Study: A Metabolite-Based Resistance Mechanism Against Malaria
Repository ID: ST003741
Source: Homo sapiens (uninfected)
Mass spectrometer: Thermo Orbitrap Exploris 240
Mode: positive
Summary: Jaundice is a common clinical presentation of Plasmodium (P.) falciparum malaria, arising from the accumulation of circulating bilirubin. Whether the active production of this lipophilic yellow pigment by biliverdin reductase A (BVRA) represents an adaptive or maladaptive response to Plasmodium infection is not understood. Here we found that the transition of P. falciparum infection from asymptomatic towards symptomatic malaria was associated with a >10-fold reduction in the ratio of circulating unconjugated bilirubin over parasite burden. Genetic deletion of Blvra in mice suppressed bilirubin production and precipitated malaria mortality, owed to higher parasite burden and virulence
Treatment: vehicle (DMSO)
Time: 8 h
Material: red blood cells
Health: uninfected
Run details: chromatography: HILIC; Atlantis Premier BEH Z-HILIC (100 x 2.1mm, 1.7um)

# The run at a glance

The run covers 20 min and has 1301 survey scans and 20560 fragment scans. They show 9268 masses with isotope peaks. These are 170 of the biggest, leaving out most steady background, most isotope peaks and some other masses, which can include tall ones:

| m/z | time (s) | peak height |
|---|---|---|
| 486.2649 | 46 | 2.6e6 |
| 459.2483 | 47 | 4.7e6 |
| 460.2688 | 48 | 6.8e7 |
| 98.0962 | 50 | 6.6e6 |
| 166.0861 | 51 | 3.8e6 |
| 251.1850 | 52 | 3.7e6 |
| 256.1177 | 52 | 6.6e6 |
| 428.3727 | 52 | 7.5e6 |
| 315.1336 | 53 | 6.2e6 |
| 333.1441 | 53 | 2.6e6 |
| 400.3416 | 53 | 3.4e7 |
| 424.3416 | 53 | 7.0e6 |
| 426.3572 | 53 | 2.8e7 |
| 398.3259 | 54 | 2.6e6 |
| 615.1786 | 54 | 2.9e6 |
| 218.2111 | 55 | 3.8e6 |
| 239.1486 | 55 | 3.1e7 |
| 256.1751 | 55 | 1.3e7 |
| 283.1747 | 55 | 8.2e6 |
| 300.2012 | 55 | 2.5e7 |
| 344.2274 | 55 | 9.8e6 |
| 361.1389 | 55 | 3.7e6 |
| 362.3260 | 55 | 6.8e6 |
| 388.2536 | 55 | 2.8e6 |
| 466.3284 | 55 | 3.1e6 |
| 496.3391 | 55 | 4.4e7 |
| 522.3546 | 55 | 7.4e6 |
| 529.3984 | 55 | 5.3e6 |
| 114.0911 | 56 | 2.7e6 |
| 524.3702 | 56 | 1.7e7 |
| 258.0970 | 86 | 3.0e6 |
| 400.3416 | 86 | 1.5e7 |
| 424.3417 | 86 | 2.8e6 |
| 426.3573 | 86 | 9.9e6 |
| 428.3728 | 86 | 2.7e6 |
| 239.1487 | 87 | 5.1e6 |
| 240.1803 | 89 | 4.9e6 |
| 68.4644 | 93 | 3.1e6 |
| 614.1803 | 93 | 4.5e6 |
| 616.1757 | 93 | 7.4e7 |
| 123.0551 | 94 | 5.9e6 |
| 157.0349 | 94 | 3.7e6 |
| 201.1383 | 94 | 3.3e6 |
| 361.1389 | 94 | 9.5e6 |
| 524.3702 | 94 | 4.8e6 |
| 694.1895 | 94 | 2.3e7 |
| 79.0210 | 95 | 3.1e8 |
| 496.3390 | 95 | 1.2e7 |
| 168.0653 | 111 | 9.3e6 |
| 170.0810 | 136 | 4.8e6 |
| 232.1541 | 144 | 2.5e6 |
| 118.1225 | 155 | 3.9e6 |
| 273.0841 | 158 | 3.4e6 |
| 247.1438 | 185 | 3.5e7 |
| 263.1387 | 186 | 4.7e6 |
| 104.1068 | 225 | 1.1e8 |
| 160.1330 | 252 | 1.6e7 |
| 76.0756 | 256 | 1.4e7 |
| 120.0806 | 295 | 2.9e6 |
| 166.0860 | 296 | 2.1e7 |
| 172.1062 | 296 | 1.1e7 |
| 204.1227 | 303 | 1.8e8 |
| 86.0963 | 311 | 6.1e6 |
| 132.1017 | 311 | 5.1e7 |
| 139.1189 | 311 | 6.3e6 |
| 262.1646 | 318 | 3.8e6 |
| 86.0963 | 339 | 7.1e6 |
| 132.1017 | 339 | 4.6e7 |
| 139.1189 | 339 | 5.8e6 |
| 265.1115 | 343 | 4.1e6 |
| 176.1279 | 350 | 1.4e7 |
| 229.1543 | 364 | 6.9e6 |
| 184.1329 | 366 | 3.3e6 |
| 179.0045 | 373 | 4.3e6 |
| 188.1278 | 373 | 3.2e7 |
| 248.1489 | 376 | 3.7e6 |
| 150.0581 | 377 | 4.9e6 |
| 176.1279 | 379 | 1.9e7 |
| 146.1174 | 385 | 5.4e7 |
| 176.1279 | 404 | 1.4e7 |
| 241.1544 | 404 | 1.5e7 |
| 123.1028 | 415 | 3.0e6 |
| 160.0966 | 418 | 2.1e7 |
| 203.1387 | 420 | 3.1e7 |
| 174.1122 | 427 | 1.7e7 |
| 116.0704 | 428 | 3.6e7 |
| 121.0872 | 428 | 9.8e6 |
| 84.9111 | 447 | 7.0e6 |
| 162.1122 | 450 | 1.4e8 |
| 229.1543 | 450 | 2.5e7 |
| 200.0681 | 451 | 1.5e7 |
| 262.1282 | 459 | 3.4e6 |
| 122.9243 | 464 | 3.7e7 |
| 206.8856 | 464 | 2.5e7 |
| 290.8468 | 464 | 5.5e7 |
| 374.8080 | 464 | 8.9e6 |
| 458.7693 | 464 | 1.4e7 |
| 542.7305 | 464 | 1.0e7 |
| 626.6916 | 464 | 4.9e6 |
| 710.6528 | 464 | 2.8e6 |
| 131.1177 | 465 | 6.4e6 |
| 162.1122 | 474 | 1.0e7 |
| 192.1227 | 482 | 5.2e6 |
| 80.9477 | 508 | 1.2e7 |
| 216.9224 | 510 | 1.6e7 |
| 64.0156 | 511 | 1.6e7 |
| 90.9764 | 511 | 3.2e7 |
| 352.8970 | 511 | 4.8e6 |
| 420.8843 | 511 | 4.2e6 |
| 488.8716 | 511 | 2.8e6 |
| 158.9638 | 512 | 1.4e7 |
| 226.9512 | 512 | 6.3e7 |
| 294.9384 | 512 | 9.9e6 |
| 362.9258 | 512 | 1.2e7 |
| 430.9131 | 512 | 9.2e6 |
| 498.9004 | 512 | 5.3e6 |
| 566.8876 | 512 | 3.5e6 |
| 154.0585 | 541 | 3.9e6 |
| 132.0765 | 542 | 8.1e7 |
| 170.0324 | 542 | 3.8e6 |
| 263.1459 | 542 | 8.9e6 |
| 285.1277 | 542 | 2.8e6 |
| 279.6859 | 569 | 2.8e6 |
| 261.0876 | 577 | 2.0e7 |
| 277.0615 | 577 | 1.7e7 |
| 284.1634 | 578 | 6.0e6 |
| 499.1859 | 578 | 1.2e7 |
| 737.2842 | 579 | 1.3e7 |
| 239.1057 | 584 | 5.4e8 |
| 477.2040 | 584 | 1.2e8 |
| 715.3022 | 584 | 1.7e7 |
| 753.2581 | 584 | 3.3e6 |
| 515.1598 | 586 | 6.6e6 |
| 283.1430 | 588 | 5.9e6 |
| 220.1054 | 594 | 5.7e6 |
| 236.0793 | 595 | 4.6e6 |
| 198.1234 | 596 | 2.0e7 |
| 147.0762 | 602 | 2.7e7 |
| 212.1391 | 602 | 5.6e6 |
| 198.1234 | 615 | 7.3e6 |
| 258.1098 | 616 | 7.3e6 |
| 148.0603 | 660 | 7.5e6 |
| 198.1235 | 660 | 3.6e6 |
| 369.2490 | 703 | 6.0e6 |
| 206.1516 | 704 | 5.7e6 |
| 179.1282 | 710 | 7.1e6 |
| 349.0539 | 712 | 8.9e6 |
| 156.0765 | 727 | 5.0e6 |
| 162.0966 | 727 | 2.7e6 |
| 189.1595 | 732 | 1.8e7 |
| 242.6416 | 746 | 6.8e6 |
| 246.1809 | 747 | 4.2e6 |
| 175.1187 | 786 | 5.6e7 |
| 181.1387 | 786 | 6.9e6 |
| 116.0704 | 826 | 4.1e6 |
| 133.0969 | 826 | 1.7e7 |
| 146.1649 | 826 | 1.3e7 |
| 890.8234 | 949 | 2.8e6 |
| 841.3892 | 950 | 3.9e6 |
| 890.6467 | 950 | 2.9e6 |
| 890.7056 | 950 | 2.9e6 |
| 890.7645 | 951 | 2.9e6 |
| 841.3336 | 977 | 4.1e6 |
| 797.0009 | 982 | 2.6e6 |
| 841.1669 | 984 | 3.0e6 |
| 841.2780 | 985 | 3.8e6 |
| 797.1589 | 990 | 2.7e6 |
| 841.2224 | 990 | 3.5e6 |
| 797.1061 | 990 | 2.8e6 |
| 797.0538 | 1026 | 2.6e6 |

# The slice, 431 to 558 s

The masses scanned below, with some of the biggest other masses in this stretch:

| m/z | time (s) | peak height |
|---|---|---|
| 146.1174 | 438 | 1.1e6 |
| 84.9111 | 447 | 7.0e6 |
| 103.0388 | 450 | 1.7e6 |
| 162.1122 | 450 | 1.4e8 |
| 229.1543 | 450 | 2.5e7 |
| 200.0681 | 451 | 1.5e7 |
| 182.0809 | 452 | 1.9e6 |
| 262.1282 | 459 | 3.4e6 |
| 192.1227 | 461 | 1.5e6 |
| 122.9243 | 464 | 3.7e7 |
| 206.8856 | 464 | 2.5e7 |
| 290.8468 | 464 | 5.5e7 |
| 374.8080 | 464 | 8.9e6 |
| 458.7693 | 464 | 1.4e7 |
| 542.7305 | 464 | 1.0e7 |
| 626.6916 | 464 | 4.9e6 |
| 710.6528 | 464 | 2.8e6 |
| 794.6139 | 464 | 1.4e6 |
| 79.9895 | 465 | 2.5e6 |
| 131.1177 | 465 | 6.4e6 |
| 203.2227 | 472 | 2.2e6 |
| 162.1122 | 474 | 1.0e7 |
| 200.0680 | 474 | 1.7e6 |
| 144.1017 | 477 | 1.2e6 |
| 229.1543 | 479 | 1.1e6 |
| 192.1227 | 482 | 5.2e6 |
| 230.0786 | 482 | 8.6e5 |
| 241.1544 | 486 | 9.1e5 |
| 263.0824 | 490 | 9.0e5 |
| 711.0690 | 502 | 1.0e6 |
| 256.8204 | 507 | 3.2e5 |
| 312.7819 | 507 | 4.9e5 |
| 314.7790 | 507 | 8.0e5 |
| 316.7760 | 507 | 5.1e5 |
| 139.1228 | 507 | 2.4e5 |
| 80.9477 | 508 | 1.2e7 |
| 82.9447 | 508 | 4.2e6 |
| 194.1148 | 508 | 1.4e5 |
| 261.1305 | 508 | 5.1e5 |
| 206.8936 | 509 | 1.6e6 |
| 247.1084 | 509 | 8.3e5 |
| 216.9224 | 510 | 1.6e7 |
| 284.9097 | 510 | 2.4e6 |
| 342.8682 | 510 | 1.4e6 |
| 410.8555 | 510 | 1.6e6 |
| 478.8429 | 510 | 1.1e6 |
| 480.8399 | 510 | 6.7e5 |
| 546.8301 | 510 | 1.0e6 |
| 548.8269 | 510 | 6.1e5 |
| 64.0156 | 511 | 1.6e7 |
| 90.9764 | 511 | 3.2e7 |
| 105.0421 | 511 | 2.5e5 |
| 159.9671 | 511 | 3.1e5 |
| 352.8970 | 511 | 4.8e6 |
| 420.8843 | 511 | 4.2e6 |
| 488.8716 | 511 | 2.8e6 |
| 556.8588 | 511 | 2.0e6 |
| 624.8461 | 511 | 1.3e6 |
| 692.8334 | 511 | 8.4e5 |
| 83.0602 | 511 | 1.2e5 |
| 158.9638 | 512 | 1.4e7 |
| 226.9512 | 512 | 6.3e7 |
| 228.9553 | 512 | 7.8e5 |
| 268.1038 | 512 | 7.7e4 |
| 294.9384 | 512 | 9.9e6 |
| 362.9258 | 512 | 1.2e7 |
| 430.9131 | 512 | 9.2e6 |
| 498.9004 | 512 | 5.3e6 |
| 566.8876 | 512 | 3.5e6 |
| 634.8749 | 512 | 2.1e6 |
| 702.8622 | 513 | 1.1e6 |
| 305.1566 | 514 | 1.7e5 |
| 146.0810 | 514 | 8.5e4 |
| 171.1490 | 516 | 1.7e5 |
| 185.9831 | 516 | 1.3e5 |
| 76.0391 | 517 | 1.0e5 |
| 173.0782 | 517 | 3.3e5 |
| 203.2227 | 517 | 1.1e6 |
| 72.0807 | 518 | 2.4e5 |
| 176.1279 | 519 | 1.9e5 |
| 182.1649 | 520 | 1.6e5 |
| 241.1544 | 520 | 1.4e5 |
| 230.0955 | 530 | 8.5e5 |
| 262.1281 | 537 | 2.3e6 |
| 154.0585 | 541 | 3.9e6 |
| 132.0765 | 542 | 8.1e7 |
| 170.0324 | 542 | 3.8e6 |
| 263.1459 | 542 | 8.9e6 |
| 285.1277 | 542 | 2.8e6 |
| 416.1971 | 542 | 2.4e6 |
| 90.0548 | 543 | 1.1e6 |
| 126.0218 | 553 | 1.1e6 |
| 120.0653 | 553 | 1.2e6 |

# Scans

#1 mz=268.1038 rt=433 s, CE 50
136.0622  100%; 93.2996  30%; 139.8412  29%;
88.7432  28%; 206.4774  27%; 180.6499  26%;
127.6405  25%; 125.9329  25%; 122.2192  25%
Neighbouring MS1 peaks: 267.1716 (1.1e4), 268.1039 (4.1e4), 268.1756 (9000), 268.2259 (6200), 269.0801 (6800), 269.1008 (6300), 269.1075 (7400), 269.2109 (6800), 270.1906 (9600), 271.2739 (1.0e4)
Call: Ion formula probably C10H14N5O4+. Much of the strong signal is not assigned to this ion.

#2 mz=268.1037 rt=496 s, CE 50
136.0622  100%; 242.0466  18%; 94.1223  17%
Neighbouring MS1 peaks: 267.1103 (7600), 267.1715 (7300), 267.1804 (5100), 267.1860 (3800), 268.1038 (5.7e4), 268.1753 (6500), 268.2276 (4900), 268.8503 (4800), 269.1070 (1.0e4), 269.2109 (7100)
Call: The ion is C10H14N5O4+.
Possible structures for C10H13N5O4 [M+H]+ (probability):
2-(hydroxymethyl)-5-(2-imino-1H-purin-9-yl)oxolane-3,4-diol, N=c1nc2c(c[nH]1)ncn2C1OC(CO)C(O)C1O (0.15)
Adenosine, Nc1ncnc2c1ncn2C1OC(CO)C(O)C1O (0.06)
2-(6-aminopurin-9-yl)oxane-3,4,5-triol, Nc1ncnc2c1ncn2C1OCC(O)C(O)C1O (0.06)
other (0.73)
Peak formulas, by exact mass:
m/z 136.0622 C5H6N5+

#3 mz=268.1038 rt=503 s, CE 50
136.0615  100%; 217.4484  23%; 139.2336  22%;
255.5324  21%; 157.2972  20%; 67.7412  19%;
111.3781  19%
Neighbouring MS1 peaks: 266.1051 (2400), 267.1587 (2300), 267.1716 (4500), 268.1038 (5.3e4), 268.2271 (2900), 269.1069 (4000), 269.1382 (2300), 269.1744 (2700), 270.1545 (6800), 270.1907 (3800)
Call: The ion is C10H14N5O4+. A better scan would help confirm this. Much of the strong signal is not assigned to this ion.

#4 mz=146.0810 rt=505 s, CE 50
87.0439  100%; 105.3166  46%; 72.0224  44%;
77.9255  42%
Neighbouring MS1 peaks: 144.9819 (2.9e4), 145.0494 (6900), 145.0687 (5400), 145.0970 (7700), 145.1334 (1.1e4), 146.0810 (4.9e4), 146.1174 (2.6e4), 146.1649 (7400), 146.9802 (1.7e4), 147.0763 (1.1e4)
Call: The ion is C6H12NO3+. Much of the strong signal is not assigned to this ion.

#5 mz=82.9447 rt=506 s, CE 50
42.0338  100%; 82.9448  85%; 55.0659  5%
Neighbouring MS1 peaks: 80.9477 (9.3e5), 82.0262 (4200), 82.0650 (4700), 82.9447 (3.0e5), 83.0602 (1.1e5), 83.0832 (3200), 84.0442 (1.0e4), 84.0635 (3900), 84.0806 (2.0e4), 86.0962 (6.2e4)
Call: Ion formula probably CHCl2+. May be an in-source fragment.

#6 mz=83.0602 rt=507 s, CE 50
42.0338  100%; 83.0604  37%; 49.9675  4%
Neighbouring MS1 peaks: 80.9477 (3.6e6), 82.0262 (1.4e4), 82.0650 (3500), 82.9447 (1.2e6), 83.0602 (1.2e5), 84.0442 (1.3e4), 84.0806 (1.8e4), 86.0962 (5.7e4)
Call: The ion is C4H7N2+. A better scan would help confirm this. The spectrum may be mixed.
Peak formulas, by exact mass:
m/z 42.0338 C2H4N+ (C2H3N lost)
m/z 83.0604 C4H7N2+ (precursor)

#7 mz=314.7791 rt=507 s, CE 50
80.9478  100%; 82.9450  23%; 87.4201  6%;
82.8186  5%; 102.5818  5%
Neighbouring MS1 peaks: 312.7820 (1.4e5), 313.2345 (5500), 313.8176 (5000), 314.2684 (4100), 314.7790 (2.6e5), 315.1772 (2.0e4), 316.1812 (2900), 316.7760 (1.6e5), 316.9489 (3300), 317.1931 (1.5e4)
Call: Likely inorganic or metal-containing ion.

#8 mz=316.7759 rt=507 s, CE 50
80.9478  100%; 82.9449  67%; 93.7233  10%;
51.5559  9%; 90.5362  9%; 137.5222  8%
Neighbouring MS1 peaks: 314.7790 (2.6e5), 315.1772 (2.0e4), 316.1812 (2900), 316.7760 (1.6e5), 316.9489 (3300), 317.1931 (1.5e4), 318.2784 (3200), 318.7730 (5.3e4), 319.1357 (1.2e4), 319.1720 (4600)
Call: Likely inorganic or metal-containing ion.

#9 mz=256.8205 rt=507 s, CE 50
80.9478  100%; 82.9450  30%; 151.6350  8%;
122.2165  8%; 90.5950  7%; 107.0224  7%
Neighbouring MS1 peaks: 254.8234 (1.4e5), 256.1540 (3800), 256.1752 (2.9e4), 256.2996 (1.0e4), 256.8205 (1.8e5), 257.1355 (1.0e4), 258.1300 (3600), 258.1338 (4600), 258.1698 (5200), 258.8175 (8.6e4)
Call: Likely inorganic or metal-containing ion. A better scan would help confirm this.

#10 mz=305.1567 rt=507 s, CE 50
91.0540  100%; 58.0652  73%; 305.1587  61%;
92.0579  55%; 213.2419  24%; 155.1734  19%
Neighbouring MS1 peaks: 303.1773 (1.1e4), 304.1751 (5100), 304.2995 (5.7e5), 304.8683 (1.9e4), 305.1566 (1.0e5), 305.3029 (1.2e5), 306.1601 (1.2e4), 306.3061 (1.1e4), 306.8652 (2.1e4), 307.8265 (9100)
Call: Small ions: 91.0540 C7H7+, 58.0652 C3H8N+. No formula scored well. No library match. The spectrum may be mixed.

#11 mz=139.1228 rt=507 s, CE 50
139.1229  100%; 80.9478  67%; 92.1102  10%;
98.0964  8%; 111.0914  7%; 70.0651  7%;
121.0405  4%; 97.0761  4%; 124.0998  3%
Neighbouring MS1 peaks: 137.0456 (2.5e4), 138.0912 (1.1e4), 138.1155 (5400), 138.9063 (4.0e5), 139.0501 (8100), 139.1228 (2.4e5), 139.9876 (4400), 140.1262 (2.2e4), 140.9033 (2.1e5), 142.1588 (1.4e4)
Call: Ion formula probably C8H15N2+. The spectrum may be mixed.

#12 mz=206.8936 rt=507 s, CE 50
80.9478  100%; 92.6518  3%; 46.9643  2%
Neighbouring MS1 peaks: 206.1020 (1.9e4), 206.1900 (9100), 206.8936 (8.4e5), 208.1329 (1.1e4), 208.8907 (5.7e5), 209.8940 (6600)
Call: Likely salt cluster ion: CHO2Cl2Na4+. A better scan would help confirm this.

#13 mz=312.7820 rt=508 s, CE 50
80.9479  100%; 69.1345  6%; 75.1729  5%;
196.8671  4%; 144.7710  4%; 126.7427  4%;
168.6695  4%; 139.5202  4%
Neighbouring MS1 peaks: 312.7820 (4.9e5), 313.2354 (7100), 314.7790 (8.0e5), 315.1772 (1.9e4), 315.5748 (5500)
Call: Likely inorganic or metal-containing ion. A better scan would help confirm this.

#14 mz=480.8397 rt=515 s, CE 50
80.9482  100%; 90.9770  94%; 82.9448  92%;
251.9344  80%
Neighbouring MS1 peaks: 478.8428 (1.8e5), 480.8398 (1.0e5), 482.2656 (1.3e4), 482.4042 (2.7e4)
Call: Likely inorganic or metal-containing ion.

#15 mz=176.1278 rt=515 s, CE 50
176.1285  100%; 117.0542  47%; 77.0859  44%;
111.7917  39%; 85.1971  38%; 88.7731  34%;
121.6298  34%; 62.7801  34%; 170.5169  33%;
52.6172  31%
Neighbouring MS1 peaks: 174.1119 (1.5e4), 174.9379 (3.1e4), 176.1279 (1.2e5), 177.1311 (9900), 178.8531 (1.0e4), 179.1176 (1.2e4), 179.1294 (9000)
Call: The ion is C8H18NO3+. A better scan would help confirm this. Much of the strong signal is not assigned to this ion.

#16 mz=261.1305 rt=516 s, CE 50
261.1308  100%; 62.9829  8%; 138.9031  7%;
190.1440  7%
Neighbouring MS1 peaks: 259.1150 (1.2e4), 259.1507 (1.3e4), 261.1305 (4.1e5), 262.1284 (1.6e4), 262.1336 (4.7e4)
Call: The ion is C10H22NaO6+. This ion alone may not settle the call.

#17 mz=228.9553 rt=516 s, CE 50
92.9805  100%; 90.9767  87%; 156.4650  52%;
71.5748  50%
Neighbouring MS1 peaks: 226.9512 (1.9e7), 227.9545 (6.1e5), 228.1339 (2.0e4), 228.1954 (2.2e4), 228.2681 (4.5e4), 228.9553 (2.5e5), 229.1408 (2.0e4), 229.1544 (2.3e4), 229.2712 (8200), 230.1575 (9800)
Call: Likely inorganic or metal-containing ion. A better scan would help confirm this.

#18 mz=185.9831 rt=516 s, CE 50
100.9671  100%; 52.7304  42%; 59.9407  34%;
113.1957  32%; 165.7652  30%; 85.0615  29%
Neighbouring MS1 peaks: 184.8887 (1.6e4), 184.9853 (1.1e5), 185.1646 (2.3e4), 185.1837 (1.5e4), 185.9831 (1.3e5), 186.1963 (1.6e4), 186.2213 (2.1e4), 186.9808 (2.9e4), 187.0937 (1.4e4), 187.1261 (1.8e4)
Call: Likely inorganic or metal-containing ion. A better scan would help confirm this.

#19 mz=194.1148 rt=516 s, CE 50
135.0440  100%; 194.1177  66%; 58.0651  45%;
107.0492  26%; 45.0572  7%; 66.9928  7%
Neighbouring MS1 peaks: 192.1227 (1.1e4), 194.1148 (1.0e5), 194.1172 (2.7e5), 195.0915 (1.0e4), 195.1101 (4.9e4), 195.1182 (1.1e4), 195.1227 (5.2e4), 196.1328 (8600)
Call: Ion formula probably C11H16NO2+.
Possible structures for C11H15NO2 [M+H]+ (probability):
Butyl 4-aminobenzoate, CCCCOC(=O)c1ccc(N)cc1 (0.14)
CNC(C)Cc1cccc(C(=O)O)c1 (in silico) (0.03)
other (0.83)
Peak formulas, by exact mass:
m/z 58.0651 C3H8N+
m/z 107.0492 C7H7O+ (C4H9NO lost)
m/z 135.0440 C8H7O2+ (C3H9N lost)
m/z 194.1177 C11H16NO2+ (precursor)

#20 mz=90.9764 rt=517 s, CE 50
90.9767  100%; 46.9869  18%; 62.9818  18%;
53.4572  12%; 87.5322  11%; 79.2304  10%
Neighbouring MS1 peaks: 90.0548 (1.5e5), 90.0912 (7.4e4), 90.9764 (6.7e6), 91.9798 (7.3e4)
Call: Likely salt cluster ion. A better scan would help confirm this.

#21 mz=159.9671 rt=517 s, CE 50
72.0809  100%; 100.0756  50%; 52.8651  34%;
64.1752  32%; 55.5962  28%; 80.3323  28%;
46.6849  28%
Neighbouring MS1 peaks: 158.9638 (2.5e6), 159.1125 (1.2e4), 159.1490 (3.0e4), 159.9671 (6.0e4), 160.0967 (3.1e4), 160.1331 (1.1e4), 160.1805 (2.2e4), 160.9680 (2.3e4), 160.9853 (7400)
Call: Likely inorganic or metal-containing ion. A better scan would help confirm this. The spectrum may be mixed.

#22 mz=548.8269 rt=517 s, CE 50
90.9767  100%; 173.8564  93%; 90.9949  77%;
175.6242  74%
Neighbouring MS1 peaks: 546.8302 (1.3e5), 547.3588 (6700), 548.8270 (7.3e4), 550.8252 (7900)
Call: Likely inorganic or metal-containing ion. A better scan would help confirm this.

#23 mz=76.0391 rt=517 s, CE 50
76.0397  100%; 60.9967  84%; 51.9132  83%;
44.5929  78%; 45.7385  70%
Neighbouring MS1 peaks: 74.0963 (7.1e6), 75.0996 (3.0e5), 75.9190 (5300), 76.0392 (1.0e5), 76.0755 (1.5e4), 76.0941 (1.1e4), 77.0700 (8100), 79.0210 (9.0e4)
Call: Ion formula probably C2H6NO2+. A better scan would help confirm this. Much of the strong signal is not assigned to this ion.

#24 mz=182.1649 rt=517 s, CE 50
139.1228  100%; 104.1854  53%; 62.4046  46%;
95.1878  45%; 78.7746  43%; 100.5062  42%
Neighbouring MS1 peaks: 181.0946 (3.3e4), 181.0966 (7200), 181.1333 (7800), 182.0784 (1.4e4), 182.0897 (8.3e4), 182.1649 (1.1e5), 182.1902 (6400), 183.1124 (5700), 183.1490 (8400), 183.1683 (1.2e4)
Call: The ion is C10H20N3+. A better scan would help confirm this. Much of the strong signal is not assigned to this ion. The spectrum may be mixed.

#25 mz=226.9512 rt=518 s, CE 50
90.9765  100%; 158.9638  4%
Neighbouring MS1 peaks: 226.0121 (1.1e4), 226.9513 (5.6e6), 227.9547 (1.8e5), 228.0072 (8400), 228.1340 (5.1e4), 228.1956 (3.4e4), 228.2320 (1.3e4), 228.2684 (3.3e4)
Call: Likely salt cluster ion.

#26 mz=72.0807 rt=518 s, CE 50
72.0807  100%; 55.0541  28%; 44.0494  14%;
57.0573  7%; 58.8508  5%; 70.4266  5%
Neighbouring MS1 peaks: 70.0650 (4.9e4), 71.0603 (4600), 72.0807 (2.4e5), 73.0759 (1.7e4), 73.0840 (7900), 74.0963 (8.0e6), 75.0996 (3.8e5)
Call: C4H10N+; most likely C4H9N as [M+H]+. No structure assigned.
Possible structures (probability):
Pyrrolidine, C1CCNC1 as [M+H]+ (0.21)
1-amino-2-methylpropan-2-ol, CC(C)(O)CN as [M+H-H2O]+ (0.05)
other (0.74)
Peak formulas, by exact mass:
m/z 44.0494 C2H6N+ (C2H4 lost)
m/z 55.0541 C4H7+ (NH3 lost)
m/z 72.0807 C4H10N+ (precursor)

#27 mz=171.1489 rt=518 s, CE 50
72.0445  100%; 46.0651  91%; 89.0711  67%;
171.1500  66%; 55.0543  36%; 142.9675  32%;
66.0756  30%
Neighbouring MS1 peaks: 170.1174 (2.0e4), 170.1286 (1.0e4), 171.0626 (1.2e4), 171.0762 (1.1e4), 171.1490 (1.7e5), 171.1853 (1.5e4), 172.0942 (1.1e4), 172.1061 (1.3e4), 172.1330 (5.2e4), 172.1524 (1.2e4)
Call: Likely 3-Cyclohexyl-1,1-dimethylurea, CN(C)C(=O)NC1CCCCC1 (C9H18N2O, [M+H]+). Class: Organic carbonic acids and derivatives.
Possible structures for C9H18N2O [M+H]+ (probability):
3-Cyclohexyl-1,1-dimethylurea, CN(C)C(=O)NC1CCCCC1 (0.90)
other (0.10)
Peak formulas, by exact mass:
m/z 46.0651 C2H8N+
m/z 55.0543 C4H7+
m/z 72.0445 C3H6NO+ (C6H13N lost)
m/z 89.0711 C3H9N2O+ (C6H10 lost)
m/z 171.1500 C9H19N2O+ (precursor)

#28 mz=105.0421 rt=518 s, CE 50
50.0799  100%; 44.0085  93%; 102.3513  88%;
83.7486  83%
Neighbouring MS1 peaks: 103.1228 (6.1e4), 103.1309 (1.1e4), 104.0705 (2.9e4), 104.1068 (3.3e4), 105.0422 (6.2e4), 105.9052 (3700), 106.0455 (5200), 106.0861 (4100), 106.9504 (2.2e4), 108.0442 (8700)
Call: Ion formula probably C4H6N2Na+. This ion alone may not settle the call. Much of the strong signal is not assigned to this ion.

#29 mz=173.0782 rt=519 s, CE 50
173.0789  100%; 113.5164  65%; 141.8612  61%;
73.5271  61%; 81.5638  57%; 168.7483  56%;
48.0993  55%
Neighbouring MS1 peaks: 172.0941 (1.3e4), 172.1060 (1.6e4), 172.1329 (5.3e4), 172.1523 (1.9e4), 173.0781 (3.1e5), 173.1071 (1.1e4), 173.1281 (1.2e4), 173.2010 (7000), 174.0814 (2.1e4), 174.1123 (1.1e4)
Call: The ion is C6H14NaO4+. This ion alone may not settle the call. Much of the strong signal is not assigned to this ion.

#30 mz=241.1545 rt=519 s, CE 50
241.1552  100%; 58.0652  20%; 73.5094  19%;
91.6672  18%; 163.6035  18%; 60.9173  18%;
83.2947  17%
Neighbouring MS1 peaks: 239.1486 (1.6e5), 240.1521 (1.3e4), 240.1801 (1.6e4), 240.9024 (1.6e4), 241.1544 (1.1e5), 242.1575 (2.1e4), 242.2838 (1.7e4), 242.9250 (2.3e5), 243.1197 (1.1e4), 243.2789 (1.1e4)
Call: The ion is C12H21N2O3+. A better scan would help confirm this.

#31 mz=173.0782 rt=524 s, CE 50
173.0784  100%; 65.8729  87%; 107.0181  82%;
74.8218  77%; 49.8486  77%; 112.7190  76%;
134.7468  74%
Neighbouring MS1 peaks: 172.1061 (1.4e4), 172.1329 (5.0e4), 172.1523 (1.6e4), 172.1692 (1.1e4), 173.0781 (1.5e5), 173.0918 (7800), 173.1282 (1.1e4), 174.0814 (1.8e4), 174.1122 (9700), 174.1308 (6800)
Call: The ion is C6H14NaO4+. This ion alone may not settle the call. Much of the strong signal is not assigned to this ion.

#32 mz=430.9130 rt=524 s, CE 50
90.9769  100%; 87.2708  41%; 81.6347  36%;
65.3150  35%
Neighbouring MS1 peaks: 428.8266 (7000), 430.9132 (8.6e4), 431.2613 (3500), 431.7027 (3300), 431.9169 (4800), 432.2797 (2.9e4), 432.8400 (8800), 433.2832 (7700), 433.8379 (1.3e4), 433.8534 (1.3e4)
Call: Likely salt cluster ion. A better scan would help confirm this.

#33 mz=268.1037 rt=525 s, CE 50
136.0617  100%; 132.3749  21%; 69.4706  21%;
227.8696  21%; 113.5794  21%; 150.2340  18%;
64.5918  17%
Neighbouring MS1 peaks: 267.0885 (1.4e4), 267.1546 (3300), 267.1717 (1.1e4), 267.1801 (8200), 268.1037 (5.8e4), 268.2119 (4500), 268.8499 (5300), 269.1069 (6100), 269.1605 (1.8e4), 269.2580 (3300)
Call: The ion is C10H14N5O4+. A better scan would help confirm this. Much of the strong signal is not assigned to this ion.

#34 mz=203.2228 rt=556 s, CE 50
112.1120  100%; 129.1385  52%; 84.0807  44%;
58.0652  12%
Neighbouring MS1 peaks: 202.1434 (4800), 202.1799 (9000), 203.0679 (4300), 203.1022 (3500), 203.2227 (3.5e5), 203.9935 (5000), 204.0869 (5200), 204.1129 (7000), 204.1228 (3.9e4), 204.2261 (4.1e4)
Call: C10H26N4, seen as [M+H]+; assigned to Spermine, NCCCNCCCCNCCCN. Class: Organonitrogen compounds.
Possible structures for C10H26N4 [M+H]+ (probability):
Spermine, NCCCNCCCCNCCCN (0.93)
other (0.07)
Peak formulas, by exact mass:
m/z 58.0652 C3H8N+
m/z 84.0807 C5H10N+
m/z 129.1385 C7H17N2+ (*CCCCNCCCN)

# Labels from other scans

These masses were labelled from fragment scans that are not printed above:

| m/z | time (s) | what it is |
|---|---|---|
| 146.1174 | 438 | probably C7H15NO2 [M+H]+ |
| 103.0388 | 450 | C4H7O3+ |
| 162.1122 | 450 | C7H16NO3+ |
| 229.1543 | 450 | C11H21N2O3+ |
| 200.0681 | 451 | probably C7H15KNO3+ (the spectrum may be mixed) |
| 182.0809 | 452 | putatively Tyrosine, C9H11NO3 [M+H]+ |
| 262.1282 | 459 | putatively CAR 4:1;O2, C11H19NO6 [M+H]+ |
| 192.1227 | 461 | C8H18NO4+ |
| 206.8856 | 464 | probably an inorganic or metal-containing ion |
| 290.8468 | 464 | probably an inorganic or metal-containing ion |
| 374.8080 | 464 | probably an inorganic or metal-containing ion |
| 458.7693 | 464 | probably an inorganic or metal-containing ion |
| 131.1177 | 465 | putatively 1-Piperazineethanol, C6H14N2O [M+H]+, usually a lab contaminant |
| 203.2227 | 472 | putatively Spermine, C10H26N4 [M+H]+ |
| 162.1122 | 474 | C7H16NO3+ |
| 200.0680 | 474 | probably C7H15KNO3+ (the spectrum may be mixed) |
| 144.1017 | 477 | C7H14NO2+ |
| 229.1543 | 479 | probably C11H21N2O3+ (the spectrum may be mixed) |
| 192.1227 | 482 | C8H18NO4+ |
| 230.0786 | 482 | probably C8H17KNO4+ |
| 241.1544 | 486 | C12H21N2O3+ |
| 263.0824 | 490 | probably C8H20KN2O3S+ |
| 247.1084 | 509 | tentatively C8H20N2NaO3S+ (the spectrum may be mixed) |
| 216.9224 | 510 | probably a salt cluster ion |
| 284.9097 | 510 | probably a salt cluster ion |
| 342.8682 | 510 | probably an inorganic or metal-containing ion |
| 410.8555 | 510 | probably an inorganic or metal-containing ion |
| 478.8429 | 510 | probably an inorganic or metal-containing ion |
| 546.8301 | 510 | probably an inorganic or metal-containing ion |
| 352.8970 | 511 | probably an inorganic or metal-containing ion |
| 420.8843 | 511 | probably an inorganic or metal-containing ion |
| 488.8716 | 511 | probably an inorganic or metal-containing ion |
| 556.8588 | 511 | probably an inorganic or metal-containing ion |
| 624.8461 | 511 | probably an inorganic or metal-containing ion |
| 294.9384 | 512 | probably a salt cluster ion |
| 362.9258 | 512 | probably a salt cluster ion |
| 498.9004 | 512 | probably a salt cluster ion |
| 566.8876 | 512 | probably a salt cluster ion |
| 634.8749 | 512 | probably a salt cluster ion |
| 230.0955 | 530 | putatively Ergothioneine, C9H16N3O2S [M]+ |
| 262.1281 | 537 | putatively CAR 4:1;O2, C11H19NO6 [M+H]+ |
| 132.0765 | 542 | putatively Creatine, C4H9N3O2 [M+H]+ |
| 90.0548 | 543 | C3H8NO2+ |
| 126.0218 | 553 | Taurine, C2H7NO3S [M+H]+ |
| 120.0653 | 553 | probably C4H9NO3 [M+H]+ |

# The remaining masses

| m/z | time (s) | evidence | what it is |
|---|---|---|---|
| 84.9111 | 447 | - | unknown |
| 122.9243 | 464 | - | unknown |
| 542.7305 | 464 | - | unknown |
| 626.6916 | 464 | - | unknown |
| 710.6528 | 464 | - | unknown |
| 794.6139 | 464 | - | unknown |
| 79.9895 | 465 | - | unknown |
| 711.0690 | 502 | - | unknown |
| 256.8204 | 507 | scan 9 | probably an inorganic or metal-containing ion |
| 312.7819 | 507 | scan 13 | probably an inorganic or metal-containing ion |
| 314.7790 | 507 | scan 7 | probably an inorganic or metal-containing ion |
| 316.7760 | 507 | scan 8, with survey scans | probably an isotope peak of 314.7790 |
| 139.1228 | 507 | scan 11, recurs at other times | tentatively C8H15N2+ (the spectrum may be mixed) (perhaps background, or a peak's tail) |
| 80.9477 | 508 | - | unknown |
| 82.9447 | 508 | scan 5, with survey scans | probably an isotope peak of 80.9477, and not the ion that its scan alone suggests |
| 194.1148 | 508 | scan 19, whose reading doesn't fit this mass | unknown |
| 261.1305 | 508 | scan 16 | probably C10H22NaO6+ |
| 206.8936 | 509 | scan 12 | probably a salt cluster ion |
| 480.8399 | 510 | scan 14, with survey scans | probably an isotope peak of 478.8429 |
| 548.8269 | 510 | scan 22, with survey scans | probably an isotope peak of 546.8301 |
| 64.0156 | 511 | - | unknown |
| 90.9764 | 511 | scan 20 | probably a salt cluster ion |
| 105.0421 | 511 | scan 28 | tentatively C4H6N2Na+ (the spectrum may be mixed) |
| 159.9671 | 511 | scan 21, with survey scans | probably an isotope peak of 158.9638 |
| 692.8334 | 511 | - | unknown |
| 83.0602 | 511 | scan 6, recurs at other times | probably C4H7N2+ (the spectrum may be mixed) (perhaps background, or a peak's tail) |
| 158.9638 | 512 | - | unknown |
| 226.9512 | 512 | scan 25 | probably a salt cluster ion |
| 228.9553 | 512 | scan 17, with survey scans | probably an isotope peak of 226.9512 |
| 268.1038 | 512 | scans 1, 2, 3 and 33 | tentatively C10H14N5O4+ (the spectrum may be mixed) |
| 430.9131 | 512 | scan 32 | probably a salt cluster ion |
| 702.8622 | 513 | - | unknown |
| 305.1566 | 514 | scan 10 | unknown |
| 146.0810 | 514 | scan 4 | probably C6H12NO3+ (the spectrum may be mixed) |
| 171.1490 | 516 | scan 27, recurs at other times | likely 3-Cyclohexyl-1,1-dimethylurea, C9H18N2O [M+H]+ (perhaps background, or a peak's tail) |
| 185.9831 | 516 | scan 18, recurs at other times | probably an inorganic or metal-containing ion (perhaps background, or a peak's tail) |
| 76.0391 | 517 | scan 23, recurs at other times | tentatively C2H6NO2+ (the spectrum may be mixed) (perhaps background, or a peak's tail) |
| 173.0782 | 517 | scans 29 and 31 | probably C6H14NaO4+ (the spectrum may be mixed) |
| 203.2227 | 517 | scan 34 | Spermine, C10H26N4 [M+H]+ |
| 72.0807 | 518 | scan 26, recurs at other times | probably C4H9N [M+H]+ (perhaps background, or a peak's tail) |
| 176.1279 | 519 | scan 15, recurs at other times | probably C8H18NO3+ (the spectrum may be mixed) (perhaps background, or a peak's tail) |
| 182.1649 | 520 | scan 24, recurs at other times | probably C10H20N3+ (the spectrum may be mixed) (perhaps background, or a peak's tail) |
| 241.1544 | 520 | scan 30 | probably C12H21N2O3+ |
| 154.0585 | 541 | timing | probably [M+Na]+ of the molecule that gives 132.0765 (putatively Creatine) |
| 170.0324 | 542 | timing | probably [M+K]+ of the molecule that gives 132.0765 (putatively Creatine) |
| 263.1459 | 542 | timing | probably [2M+H]+ of the molecule that gives 132.0765 (putatively Creatine) |
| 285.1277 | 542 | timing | probably [2M+Na]+ of the molecule that gives 132.0765 (putatively Creatine) |
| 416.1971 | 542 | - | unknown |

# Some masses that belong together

- At 542 s, 5 masses probably come from one molecule, putatively Creatine (C4H9N3O2): 132.0765 [M+H]+, 154.0585 [M+Na]+, 170.0324 [M+K]+, 263.1459 [2M+H]+ and 285.1277 [2M+Na]+.